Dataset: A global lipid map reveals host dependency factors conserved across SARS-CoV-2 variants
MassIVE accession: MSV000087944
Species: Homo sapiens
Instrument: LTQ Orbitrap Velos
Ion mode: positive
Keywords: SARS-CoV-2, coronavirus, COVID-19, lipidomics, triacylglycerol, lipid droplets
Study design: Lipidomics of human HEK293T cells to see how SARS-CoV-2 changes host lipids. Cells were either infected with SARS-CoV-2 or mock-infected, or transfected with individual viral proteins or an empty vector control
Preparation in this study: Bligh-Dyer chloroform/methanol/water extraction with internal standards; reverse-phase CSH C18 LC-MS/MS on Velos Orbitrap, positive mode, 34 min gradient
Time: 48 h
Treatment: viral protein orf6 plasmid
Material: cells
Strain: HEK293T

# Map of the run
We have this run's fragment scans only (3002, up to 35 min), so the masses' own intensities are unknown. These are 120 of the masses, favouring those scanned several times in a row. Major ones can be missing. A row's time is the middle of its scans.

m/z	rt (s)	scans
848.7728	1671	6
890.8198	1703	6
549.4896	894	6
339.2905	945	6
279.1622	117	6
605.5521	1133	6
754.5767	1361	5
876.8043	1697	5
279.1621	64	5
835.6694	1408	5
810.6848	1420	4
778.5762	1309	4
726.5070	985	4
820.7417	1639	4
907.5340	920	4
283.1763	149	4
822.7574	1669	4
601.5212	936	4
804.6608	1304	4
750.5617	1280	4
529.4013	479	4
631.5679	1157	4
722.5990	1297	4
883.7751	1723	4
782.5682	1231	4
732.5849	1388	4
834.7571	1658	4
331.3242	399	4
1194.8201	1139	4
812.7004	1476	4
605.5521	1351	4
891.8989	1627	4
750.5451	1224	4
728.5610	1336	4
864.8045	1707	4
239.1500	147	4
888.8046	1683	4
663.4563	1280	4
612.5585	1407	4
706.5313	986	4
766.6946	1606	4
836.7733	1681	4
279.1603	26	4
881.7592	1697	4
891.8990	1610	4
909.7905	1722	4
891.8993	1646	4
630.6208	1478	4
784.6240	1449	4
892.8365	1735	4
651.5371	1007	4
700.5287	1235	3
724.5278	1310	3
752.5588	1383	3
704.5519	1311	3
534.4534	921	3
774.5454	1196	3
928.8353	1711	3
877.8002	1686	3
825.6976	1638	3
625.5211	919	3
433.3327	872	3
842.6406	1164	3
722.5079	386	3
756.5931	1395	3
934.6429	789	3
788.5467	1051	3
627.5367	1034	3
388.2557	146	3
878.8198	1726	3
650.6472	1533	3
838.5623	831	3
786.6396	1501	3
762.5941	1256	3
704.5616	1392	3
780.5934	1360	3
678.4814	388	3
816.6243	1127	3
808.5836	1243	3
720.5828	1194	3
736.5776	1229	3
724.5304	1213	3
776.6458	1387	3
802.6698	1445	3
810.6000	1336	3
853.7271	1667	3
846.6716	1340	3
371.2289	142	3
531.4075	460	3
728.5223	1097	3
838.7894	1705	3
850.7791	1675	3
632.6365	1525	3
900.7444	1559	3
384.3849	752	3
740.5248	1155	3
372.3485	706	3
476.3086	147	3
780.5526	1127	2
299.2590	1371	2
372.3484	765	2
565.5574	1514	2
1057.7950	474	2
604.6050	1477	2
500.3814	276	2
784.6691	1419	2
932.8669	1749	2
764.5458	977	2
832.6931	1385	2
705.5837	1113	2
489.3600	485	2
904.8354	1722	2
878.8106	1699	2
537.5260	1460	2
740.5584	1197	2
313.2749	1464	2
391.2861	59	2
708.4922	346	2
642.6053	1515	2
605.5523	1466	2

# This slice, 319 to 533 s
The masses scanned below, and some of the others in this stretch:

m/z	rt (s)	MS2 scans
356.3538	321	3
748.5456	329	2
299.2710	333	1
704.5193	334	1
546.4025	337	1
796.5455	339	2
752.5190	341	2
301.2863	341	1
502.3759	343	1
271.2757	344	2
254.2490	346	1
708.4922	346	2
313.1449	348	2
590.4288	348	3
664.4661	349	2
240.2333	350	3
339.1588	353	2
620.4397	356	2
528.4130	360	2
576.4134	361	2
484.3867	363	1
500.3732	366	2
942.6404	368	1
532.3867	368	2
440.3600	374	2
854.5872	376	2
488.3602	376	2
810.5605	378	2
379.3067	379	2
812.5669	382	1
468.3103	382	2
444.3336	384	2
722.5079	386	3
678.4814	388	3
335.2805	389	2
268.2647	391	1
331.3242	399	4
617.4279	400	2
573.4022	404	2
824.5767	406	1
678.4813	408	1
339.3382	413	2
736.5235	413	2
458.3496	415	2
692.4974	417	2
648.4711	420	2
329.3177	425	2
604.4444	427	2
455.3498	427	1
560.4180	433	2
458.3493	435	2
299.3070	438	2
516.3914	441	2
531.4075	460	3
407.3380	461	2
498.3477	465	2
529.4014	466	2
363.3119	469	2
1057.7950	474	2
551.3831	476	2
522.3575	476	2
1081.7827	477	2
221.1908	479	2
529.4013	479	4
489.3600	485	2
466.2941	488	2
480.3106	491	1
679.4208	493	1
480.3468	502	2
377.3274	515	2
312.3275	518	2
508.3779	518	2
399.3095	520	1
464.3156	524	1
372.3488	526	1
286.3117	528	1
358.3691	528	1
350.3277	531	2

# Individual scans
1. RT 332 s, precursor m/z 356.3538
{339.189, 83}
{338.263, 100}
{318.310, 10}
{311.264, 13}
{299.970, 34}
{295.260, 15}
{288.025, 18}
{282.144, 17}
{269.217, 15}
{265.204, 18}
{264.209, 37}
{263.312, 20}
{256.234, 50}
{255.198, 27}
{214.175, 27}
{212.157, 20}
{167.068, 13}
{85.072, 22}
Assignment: Tentative composition C22H46NO2+. Much of the strong signal is not assigned to this ion.

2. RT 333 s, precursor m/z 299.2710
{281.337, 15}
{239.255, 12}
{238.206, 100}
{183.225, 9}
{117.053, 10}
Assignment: Tentative composition C17H35N2O2+. This scan alone may not settle the call.

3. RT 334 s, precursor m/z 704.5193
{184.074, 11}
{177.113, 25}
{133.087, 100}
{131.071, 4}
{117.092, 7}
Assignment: [M+NH4]+ of C34H70O13; a weak lead is CCCCCCCCCCOCCOCCOCCOCCOCCOCCOCCOCCOCCOCCOCCOCCO or something close to it. Likely class: Organooxygen compounds.
Fragment ions:
m/z 117.092 C6H13O2+
m/z 131.071 C6H11O3+
m/z 133.087 C6H13O3+
m/z 177.113 C8H17O4+

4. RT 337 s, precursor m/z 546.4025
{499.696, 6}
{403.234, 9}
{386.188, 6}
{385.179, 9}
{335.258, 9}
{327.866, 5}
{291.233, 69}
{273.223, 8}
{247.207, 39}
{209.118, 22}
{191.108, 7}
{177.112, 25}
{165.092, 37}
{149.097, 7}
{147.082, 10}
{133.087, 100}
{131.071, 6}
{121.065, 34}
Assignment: [M+NH4]+ of C29H52O8; a weak lead is CCCCCCCCCc1ccc(OCCOCCOCCOCCOCCOCCOCCO)cc1 or something close to it.
Fragment ions:
m/z 121.065 C8H9O+
m/z 131.071 C6H11O3+
m/z 147.082 C10H11O+
m/z 149.097 C10H13O+
m/z 165.092 C10H13O2+
m/z 191.108 C12H15O2+
m/z 209.118 C12H17O3+
m/z 247.207 C17H27O+
m/z 273.223 C19H29O+
m/z 291.233 C19H31O2+
m/z 403.234 C20H35O8+ (C9H21N lost)
Ranked candidates for C29H52O8 [M+NH4]+:
21% CCCCCCCCCc1ccc(OCCOCCOCCOCCOCCOCCOCCO)cc1
17% CCCCCCC(C)(C)c1ccc(OCCOCCOCCOCCOCCOCCOCCO)cc1
62% something else

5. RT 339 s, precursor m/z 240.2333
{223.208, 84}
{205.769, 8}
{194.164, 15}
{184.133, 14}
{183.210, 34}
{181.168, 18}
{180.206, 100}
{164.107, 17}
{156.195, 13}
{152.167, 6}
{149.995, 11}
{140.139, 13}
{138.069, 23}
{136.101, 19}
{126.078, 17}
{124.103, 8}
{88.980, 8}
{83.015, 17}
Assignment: Tentative composition C15H30NO+. This scan alone may not settle the call. Much of the strong signal is not assigned to this ion.

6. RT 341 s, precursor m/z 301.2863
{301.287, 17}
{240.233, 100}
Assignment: Likely formula C17H36N2O2 ([M+H]+, ion C17H37N2O2+).
Fragment ions:
m/z 240.233 C15H30NO+ (C2H7NO lost)
m/z 301.287 C17H37N2O2+ precursor
Ranked candidates for C17H36N2O2 [M+H]+:
47% lauramidopropyl dimethylamine oxide, CCCCCCCCCCCC(=O)NCCC[N+](C)(C)[O-]
7% N-[2-(2-hydroxyethylamino)ethyl]tridecanamide, CCCCCCCCCCCCC(=O)NCCNCCO
4% N-[3-(2-hydroxyethylamino)propyl]dodecanamide, CCCCCCCCCCCC(=O)NCCCNCCO
42% something else

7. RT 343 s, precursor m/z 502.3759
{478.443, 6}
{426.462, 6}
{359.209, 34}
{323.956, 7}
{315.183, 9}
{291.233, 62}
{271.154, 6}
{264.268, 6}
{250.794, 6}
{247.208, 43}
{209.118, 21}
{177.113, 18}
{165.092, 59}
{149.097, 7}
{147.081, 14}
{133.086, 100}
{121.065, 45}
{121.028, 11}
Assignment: [M+NH4]+ of C27H48O7; a weak lead is CCCCCCCCCc1ccc(OCCOCCOCCOCCOCCOCCO)cc1 or something close to it. Likely class: Benzene and substituted derivatives.
Fragment ions:
m/z 121.028 C7H5O2+
m/z 121.065 C8H9O+
m/z 147.081 C10H11O+
m/z 149.097 C10H13O+
m/z 165.092 C10H13O2+
m/z 209.118 C12H17O3+
m/z 359.209 C18H31O7+ (C9H21N lost)
Ranked candidates for C27H48O7 [M+NH4]+:
37% CCCCCCCCCc1ccc(OCCOCCOCCOCCOCCOCCO)cc1
29% CCCCCCC(C)(C)c1ccc(OCCOCCOCCOCCOCCOCCO)cc1
4% CCC(C)CCC(CC)c1ccc(OCCOCCOCCOCCOCCOCCO)cc1
30% something else

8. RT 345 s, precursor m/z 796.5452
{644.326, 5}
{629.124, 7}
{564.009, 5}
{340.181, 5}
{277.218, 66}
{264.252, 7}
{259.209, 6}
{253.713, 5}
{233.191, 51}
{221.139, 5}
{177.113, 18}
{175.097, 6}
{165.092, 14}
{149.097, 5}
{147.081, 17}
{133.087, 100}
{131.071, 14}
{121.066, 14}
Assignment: Likely formula C40H74O14 ([M+NH4]+, ion C40H78NO14+).
Fragment ions:
m/z 121.066 C8H9O+
m/z 131.071 C6H11O3+
m/z 133.087 C6H13O3+
m/z 147.081 C10H11O+
m/z 149.097 C10H13O+
m/z 165.092 C10H13O2+
m/z 175.097 C8H15O4+
m/z 177.113 C8H17O4+
m/z 221.139 C10H21O5+
m/z 233.191 C16H25O+
m/z 277.218 C18H29O2+
Ranked candidates for C40H74O14 [M+NH4]+:
46% Triton X-100.13, CC(C)(C)CC(C)(C)c1ccc(OCCOCCOCCOCCOCCOCCOCCOCCOCCOCCOCCOCCOCCO)cc1
13% CCCCCCCCc1ccc(OCCOCCOCCOCCOCCOCCOCCOCCOCCOCCOCCOCCOCCO)cc1
41% something else

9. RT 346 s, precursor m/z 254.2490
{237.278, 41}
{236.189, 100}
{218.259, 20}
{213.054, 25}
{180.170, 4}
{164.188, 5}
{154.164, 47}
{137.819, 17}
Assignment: Tentative composition C16H32NO+. This scan alone may not settle the call. Much of the strong signal is not assigned to this ion.

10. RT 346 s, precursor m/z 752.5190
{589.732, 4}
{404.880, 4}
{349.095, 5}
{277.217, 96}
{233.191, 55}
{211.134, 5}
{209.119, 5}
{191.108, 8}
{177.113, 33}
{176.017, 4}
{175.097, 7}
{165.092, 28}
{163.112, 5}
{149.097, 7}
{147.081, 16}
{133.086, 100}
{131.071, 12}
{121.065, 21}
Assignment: [M+NH4]+ of C38H70O13; a weak lead is CC(C)(C)CC(C)(C)c1ccc(OCCOCCOCCOCCOCCOCCOCCOCCOCCOCCOCCOCCO)cc1 or something close to it.
Fragment ions:
m/z 121.065 C8H9O+
m/z 131.071 C6H11O3+
m/z 133.086 C6H13O3+
m/z 147.081 C10H11O+
m/z 149.097 C10H13O+
m/z 163.112 C11H15O+
m/z 165.092 C10H13O2+
m/z 175.097 C8H15O4+
m/z 177.113 C8H17O4+
m/z 191.108 C12H15O2+
m/z 211.134 C12H19O3+
m/z 233.191 C16H25O+
m/z 277.217 C18H29O2+
Ranked candidates for C38H70O13 [M+NH4]+:
42% CC(C)(C)CC(C)(C)c1ccc(OCCOCCOCCOCCOCCOCCOCCOCCOCCOCCOCCOCCO)cc1
17% CCCCCCCCc1ccc(OCCOCCOCCOCCOCCOCCOCCOCCOCCOCCOCCOCCO)cc1
41% something else

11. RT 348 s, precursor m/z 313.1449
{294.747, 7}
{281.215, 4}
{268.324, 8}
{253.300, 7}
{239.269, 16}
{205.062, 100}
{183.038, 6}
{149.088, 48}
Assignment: Ion formula C19H21O4+; adduct and structure open. This scan alone may not settle the call. Much of the strong signal is not assigned to this ion.

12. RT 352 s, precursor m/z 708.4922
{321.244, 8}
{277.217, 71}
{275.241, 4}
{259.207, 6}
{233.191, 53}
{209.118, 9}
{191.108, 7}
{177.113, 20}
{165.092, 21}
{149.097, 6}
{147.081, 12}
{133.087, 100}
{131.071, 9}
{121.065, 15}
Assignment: Likely formula C36H66O12 ([M+NH4]+, ion C36H70NO12+).
Fragment ions:
m/z 121.065 C8H9O+
m/z 131.071 C6H11O3+
m/z 133.087 C6H13O3+
m/z 147.081 C10H11O+
m/z 149.097 C10H13O+
m/z 165.092 C10H13O2+
m/z 177.113 C8H17O4+
m/z 191.108 C12H15O2+
m/z 209.118 C12H17O3+
m/z 233.191 C16H25O+
m/z 259.207 C18H27O+
m/z 277.217 C18H29O2+
m/z 321.244 C20H33O3+
Ranked candidates for C36H66O12 [M+NH4]+:
44% Octoxynol-11, CC(C)(C)CC(C)(C)c1ccc(OCCOCCOCCOCCOCCOCCOCCOCCOCCOCCOCCO)cc1
20% CCCCCCCCc1ccc(OCCOCCOCCOCCOCCOCCOCCOCCOCCOCCOCCO)cc1
36% something else

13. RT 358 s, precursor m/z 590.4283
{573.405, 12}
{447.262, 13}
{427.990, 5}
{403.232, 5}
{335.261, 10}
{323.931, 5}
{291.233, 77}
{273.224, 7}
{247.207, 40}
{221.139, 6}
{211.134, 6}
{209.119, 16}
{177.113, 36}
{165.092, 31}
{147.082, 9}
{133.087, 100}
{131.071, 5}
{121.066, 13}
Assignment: [M+NH4]+ of C31H56O9; a weak lead is CCCCCCCCCc1ccc(OCCOCCOCCOCCOCCOCCOCCOCCO)cc1 or something close to it.
Fragment ions:
m/z 121.066 C8H9O+
m/z 131.071 C6H11O3+
m/z 147.082 C10H11O+
m/z 165.092 C10H13O2+
m/z 209.119 C12H17O3+
m/z 211.134 C12H19O3+
m/z 247.207 C17H27O+
m/z 291.233 C19H31O2+
m/z 447.262 C22H39O9+ (C9H21N lost)
Ranked candidates for C31H56O9 [M+NH4]+:
29% CCCCCCCCCc1ccc(OCCOCCOCCOCCOCCOCCOCCOCCO)cc1
4% CCC(C)CCC(CC)c1ccc(OCCOCCOCCOCCOCCOCCOCCOCCO)cc1
4% CCCCCCC(C)(C)c1ccc(OCCOCCOCCOCCOCCOCCOCCOCCO)cc1
3% CCCCC(CCCC)c1ccc(OCCOCCOCCOCCOCCOCCOCCOCCO)cc1
60% something else

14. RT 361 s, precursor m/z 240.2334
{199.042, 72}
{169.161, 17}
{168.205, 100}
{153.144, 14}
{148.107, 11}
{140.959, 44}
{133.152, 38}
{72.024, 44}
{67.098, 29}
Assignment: Tentative composition C15H30NO+. This scan alone may not settle the call. Much of the strong signal is not assigned to this ion.

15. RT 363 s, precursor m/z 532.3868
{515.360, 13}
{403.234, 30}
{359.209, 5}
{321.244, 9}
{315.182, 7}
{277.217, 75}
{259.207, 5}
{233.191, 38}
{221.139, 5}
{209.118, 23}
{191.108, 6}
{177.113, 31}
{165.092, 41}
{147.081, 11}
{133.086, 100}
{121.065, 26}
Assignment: [M+NH4]+ of C28H50O8, probably CC(C)(C)CC(C)(C)c1ccc(OCCOCCOCCOCCOCCOCCOCCO)cc1. Likely class: Benzene and substituted derivatives.
Fragment ions:
m/z 121.065 C8H9O+
m/z 147.081 C10H11O+
m/z 165.092 C10H13O2+
m/z 191.108 C12H15O2+
m/z 209.118 C12H17O3+
m/z 233.191 C16H25O+ from *CCOc1ccc(C(C)(C)CC(C)(C)C)cc1
m/z 259.207 C18H27O+
m/z 277.217 C18H29O2+ from *CCOCCOc1ccc(C(C)(C)CC(C)(C)C)cc1
m/z 315.182 C16H27O6+
m/z 359.209 C18H31O7+ (C10H23NO lost)
m/z 403.234 C20H35O8+ from *c1ccc(OCCOCCOCCOCCOCCOCCOCCO)cc1
m/z 515.360 C28H51O8+ (NH3 lost)
Ranked candidates for C28H50O8 [M+NH4]+:
74% CC(C)(C)CC(C)(C)c1ccc(OCCOCCOCCOCCOCCOCCOCCO)cc1
26% something else

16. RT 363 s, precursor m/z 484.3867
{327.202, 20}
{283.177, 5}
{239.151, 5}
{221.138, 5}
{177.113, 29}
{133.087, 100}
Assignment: [M+NH4]+ of C24H50O8; a weak lead is CCCCCCCCCCOCCOCCOCCOCCOCCOCCOCCO or something close to it. Likely class: Organooxygen compounds.
Fragment ions:
m/z 133.087 C6H13O3+
m/z 177.113 C8H17O4+
m/z 239.151 C10H23O6+
m/z 283.177 C12H27O7+
m/z 327.202 C14H31O8+ (C10H23N lost)

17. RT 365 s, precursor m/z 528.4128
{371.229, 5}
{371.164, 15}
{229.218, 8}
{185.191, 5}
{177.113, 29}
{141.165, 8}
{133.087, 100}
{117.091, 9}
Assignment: [M+NH4]+ of C26H54O9; a weak lead is CCCCCCCCCCOCCOCCOCCOCCOCCOCCOCCOCCO or something close to it. Likely class: Organooxygen compounds.
Fragment ions:
m/z 117.091 C6H13O2+
m/z 133.087 C6H13O3+
m/z 141.165 C10H21+
m/z 177.113 C8H17O4+
m/z 185.191 C12H25O+
m/z 229.218 C14H29O2+
m/z 371.229 C16H35O9+ (C10H23N lost)

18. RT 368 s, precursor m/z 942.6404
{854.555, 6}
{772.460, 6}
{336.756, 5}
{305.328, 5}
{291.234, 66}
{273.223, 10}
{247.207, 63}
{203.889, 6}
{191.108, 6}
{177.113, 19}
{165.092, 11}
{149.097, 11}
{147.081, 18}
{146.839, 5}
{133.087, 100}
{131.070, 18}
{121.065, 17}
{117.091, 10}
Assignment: [M+NH4]+ of C47H88O17; a weak lead is CCCCCCCCCc1ccc(OCCOCCOCCOCCOCCOCCOCCOCCOCCOCCOCCOCCOCCOCCOCCOCCO)cc1 or something close to it.
Fragment ions:
m/z 117.091 C6H13O2+
m/z 121.065 C8H9O+
m/z 131.070 C6H11O3+
m/z 133.087 C6H13O3+
m/z 147.081 C10H11O+
m/z 149.097 C10H13O+
m/z 165.092 C10H13O2+
m/z 177.113 C8H17O4+
m/z 191.108 C12H15O2+
m/z 247.207 C17H27O+
m/z 273.223 C19H29O+
m/z 291.234 C19H31O2+
Ranked candidates for C47H88O17 [M+NH4]+:
19% CCCCCCCCCc1ccc(OCCOCCOCCOCCOCCOCCOCCOCCOCCOCCOCCOCCOCCOCCOCCOCCO)cc1
5% CCCCCC(C)(CC)c1ccc(OCCOCCOCCOCCOCCOCCOCCOCCOCCOCCOCCOCCOCCOCCOCCOCCO)cc1
4% CCCCCCC(C)(C)c1ccc(OCCOCCOCCOCCOCCOCCOCCOCCOCCOCCOCCOCCOCCOCCOCCOCCO)cc1
3% CCCC(C)(CC(C)C)c1ccc(OCCOCCOCCOCCOCCOCCOCCOCCOCCOCCOCCOCCOCCOCCOCCOCCO)cc1
69% something else

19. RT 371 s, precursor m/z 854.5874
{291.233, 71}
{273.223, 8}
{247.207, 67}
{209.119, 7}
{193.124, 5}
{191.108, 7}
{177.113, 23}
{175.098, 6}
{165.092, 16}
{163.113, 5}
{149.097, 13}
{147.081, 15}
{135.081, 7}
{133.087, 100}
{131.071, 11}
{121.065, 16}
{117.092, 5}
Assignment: [M+NH4]+ of C43H80O15; a weak lead is CCCCCCCCCc1ccc(OCCOCCOCCOCCOCCOCCOCCOCCOCCOCCOCCOCCOCCOCCO)cc1 or something close to it. Likely class: Phenol ethers.
Fragment ions:
m/z 117.092 C6H13O2+
m/z 121.065 C8H9O+
m/z 131.071 C6H11O3+
m/z 133.087 C6H13O3+
m/z 135.081 C9H11O+
m/z 147.081 C10H11O+
m/z 149.097 C10H13O+
m/z 163.113 C11H15O+
m/z 165.092 C10H13O2+
m/z 177.113 C8H17O4+
m/z 191.108 C12H15O2+
m/z 209.119 C12H17O3+
m/z 247.207 C17H27O+
m/z 273.223 C19H29O+
m/z 291.233 C19H31O2+
Ranked candidates for C43H80O15 [M+NH4]+:
23% CCCCCCCCCc1ccc(OCCOCCOCCOCCOCCOCCOCCOCCOCCOCCOCCOCCOCCOCCO)cc1
4% CCC(C)CCC(CC)c1ccc(OCCOCCOCCOCCOCCOCCOCCOCCOCCOCCOCCOCCOCCOCCO)cc1
3% CCCCCCC(C)(C)c1ccc(OCCOCCOCCOCCOCCOCCOCCOCCOCCOCCOCCOCCOCCOCCO)cc1
70% something else

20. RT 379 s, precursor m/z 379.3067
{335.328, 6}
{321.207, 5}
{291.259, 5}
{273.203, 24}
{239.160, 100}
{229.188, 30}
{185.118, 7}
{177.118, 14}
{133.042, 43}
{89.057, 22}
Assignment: Ion formula C20H43O6+; adduct and structure open. This scan alone may not settle the call. Much of the strong signal is not assigned to this ion.

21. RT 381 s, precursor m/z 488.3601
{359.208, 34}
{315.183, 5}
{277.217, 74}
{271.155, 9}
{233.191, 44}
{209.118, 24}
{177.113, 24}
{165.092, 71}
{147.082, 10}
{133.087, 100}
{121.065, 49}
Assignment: [M+NH4]+ of C26H46O7, probably CC(C)(C)CC(C)(C)c1ccc(OCCOCCOCCOCCOCCOCCO)cc1. Likely class: Benzene and substituted derivatives.
Fragment ions:
m/z 121.065 C8H9O+
m/z 147.082 C10H11O+
m/z 165.092 C10H13O2+
m/z 209.118 C12H17O3+
m/z 233.191 C16H25O+ from *CCOc1ccc(C(C)(C)CC(C)(C)C)cc1
m/z 271.155 C14H23O5+
m/z 359.208 C18H31O7+ from *c1ccc(OCCOCCOCCOCCOCCOCCO)cc1
Ranked candidates for C26H46O7 [M+NH4]+:
72% CC(C)(C)CC(C)(C)c1ccc(OCCOCCOCCOCCOCCOCCO)cc1
28% something else

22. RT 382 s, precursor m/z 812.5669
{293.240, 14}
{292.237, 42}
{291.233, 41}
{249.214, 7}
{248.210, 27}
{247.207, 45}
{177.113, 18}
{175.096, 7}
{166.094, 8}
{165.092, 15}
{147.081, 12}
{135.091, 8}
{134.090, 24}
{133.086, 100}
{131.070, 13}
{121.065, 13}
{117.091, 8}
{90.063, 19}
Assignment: [M+NH4]+ of C41H76O14; a weak lead is CCCCCCCCCc1ccc(OCCOCCOCCOCCOCCOCCOCCOCCOCCOCCOCCOCCOCCO)cc1 or something close to it. What was isolated is the M+2 isotope of that ion.

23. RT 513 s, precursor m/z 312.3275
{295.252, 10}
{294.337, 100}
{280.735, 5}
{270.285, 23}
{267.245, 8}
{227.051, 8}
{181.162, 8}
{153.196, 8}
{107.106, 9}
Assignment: Ion formula C20H42NO+; adduct and structure open. This scan alone may not settle the call. Much of the strong signal is not assigned to this ion.

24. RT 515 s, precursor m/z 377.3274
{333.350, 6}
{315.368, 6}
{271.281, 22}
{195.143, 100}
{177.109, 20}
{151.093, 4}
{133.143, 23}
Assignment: Ion formula C21H45O5+; adduct and structure open. This scan alone may not settle the call. Much of the strong signal is not assigned to this ion.

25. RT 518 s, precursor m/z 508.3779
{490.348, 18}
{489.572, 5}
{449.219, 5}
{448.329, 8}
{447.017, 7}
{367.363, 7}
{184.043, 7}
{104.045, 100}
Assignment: Tentative composition C26H55NO6P+. Much of the strong signal is not assigned to this ion.

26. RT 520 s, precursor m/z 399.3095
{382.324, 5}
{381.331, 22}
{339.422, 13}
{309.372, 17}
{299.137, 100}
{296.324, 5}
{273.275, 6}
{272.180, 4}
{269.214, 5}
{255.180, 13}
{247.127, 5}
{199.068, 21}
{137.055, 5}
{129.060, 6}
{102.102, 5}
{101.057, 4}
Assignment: Ion formula C21H44NaO5+; adduct and structure open. This ion alone may not settle the call. Much of the strong signal is not assigned to this ion.

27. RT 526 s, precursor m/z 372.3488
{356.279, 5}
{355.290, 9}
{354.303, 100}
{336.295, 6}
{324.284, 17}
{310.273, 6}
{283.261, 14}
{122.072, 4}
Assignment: Tentative composition C22H46NO3+. This scan alone may not settle the call. Much of the strong signal is not assigned to this ion.

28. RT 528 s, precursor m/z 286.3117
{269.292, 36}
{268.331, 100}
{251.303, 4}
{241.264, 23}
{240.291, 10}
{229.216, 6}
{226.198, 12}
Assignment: Tentative composition C18H40NO+. This scan alone may not settle the call. Much of the strong signal is not assigned to this ion.

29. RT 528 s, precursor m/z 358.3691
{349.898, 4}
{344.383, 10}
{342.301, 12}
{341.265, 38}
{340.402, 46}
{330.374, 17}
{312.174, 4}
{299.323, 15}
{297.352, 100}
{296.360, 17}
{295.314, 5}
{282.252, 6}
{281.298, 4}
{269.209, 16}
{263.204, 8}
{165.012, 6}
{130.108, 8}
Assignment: [M+NH4]+ of C22H44O2; a weak lead is Butyl stearate, CCCCCCCCCCCCCCCCCC(=O)OCCCC or something close to it.

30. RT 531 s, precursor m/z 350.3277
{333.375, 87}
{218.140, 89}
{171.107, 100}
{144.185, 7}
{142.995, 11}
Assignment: Tentative composition C19H44NO4+. This ion alone may not settle the call. Much of the strong signal is not assigned to this ion.

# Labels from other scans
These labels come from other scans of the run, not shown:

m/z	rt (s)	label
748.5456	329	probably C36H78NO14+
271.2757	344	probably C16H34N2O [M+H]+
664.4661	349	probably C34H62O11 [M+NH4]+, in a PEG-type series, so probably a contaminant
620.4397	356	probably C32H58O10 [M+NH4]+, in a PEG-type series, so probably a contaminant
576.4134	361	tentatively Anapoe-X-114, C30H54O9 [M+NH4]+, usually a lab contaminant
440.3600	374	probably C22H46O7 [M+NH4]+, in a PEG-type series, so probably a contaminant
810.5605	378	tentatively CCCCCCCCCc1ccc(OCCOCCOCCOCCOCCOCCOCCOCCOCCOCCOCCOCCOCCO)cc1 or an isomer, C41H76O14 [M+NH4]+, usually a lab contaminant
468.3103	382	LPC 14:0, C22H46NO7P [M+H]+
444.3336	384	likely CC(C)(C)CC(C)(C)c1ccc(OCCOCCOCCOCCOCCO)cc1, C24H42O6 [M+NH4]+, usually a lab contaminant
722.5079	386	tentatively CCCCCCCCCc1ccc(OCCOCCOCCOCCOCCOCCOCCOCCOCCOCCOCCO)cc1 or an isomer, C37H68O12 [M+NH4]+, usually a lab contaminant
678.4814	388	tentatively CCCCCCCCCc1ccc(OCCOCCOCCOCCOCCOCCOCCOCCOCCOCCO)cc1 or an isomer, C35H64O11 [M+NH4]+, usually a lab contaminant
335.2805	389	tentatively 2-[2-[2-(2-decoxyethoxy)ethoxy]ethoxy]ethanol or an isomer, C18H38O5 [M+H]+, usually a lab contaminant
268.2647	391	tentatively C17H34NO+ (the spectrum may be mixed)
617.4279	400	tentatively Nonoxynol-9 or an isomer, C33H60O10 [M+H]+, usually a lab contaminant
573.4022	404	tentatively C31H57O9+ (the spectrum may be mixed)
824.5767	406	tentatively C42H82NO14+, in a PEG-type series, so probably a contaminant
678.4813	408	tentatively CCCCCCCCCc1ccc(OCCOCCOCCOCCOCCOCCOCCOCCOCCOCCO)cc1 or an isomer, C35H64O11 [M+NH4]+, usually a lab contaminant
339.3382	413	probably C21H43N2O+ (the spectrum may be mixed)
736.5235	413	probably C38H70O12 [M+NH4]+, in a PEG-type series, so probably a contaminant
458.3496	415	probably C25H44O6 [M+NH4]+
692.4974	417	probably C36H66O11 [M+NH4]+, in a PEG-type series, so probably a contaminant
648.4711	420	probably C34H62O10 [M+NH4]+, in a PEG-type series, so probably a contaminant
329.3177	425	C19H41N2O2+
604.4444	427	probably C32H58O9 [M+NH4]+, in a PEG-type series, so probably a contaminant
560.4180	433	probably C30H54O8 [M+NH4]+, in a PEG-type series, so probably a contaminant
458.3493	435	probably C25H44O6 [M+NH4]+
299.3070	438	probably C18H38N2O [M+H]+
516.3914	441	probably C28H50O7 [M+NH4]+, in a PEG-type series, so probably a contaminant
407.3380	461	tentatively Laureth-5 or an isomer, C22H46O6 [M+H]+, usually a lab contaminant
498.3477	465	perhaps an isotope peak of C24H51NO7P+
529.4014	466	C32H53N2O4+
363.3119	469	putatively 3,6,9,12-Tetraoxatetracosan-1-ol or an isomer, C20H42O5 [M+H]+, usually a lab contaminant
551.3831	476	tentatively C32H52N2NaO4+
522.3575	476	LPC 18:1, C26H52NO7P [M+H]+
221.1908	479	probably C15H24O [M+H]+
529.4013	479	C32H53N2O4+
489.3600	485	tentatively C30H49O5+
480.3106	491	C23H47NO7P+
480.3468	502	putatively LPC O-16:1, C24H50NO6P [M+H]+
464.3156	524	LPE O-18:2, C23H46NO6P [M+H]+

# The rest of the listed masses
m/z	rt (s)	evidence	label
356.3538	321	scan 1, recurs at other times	tentatively C22H46NO2+ (the spectrum may be mixed) (perhaps background, or a peak's tail)
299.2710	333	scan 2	tentatively C17H35N2O2+
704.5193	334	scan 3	tentatively CCCCCCCCCCOCCOCCOCCOCCOCCOCCOCCOCCOCCOCCOCCOCCO or an isomer, C34H70O13 [M+NH4]+, usually a lab contaminant
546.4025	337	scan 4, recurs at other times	tentatively CCCCCCCCCc1ccc(OCCOCCOCCOCCOCCOCCOCCO)cc1 or an isomer, C29H52O8 [M+NH4]+, usually a lab contaminant (perhaps background, or a peak's tail)
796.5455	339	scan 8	probably C40H74O14 [M+NH4]+, in a PEG-type series, so probably a contaminant
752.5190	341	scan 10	tentatively CC(C)(C)CC(C)(C)c1ccc(OCCOCCOCCOCCOCCOCCOCCOCCOCCOCCOCCOCCO)cc1 or an isomer, C38H70O13 [M+NH4]+, usually a lab contaminant
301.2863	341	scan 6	probably C17H36N2O2 [M+H]+
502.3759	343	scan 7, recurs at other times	tentatively CCCCCCCCCc1ccc(OCCOCCOCCOCCOCCOCCO)cc1 or an isomer, C27H48O7 [M+NH4]+, usually a lab contaminant (perhaps background, or a peak's tail)
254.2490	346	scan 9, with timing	probably [M+H-NH3]+ of the molecule that gives 271.2757 (C16H34N2O)
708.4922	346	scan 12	probably C36H66O12 [M+NH4]+, in a PEG-type series, so probably a contaminant
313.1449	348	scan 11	probably C19H21O4+ (the spectrum may be mixed)
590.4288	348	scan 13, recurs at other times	tentatively CCCCCCCCCc1ccc(OCCOCCOCCOCCOCCOCCOCCOCCO)cc1 or an isomer, C31H56O9 [M+NH4]+, usually a lab contaminant (perhaps background, or a peak's tail)
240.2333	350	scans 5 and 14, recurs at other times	tentatively C15H30NO+ (the spectrum may be mixed) (perhaps background, or a peak's tail)
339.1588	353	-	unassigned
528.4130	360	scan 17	tentatively CCCCCCCCCCOCCOCCOCCOCCOCCOCCOCCOCCO or an isomer, C26H54O9 [M+NH4]+, usually a lab contaminant
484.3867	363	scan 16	tentatively CCCCCCCCCCOCCOCCOCCOCCOCCOCCOCCO or an isomer, C24H50O8 [M+NH4]+, usually a lab contaminant
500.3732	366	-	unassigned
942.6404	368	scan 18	tentatively CCCCCCCCCc1ccc(OCCOCCOCCOCCOCCOCCOCCOCCOCCOCCOCCOCCOCCOCCOCCOCCO)cc1 or an isomer, C47H88O17 [M+NH4]+, usually a lab contaminant
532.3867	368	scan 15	likely CC(C)(C)CC(C)(C)c1ccc(OCCOCCOCCOCCOCCOCCOCCO)cc1, C28H50O8 [M+NH4]+, usually a lab contaminant
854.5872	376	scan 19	tentatively CCCCCCCCCc1ccc(OCCOCCOCCOCCOCCOCCOCCOCCOCCOCCOCCOCCOCCOCCO)cc1 or an isomer, C43H80O15 [M+NH4]+, usually a lab contaminant
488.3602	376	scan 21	likely CC(C)(C)CC(C)(C)c1ccc(OCCOCCOCCOCCOCCOCCO)cc1, C26H46O7 [M+NH4]+, usually a lab contaminant
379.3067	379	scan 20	probably C20H43O6+ (the spectrum may be mixed)
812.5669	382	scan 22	perhaps an isotope peak of C41H80NO14+, in a PEG-type series, so probably a contaminant
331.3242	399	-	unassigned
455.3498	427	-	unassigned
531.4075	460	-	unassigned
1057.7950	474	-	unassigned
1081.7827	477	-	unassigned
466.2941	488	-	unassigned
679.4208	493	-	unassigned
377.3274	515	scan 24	probably C21H45O5+ (the spectrum may be mixed)
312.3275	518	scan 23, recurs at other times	probably C20H42NO+ (the spectrum may be mixed) (perhaps background, or a peak's tail)
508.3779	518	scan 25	tentatively C26H55NO6P+ (the spectrum may be mixed)
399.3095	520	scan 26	probably C21H44NaO5+ (the spectrum may be mixed)
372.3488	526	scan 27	tentatively C22H46NO3+ (the spectrum may be mixed)
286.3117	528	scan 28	tentatively C18H40NO+ (the spectrum may be mixed)
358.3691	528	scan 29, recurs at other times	tentatively Butyl stearate or an isomer, C22H44O2 [M+NH4]+ (perhaps background, or a peak's tail)
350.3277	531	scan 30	tentatively C19H44NO4+ (the spectrum may be mixed)

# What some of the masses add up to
- At 344 s, 2 masses probably come from one molecule, C16H34N2O: 271.2757 [M+H]+ and 254.2490 [M+H-NH3]+.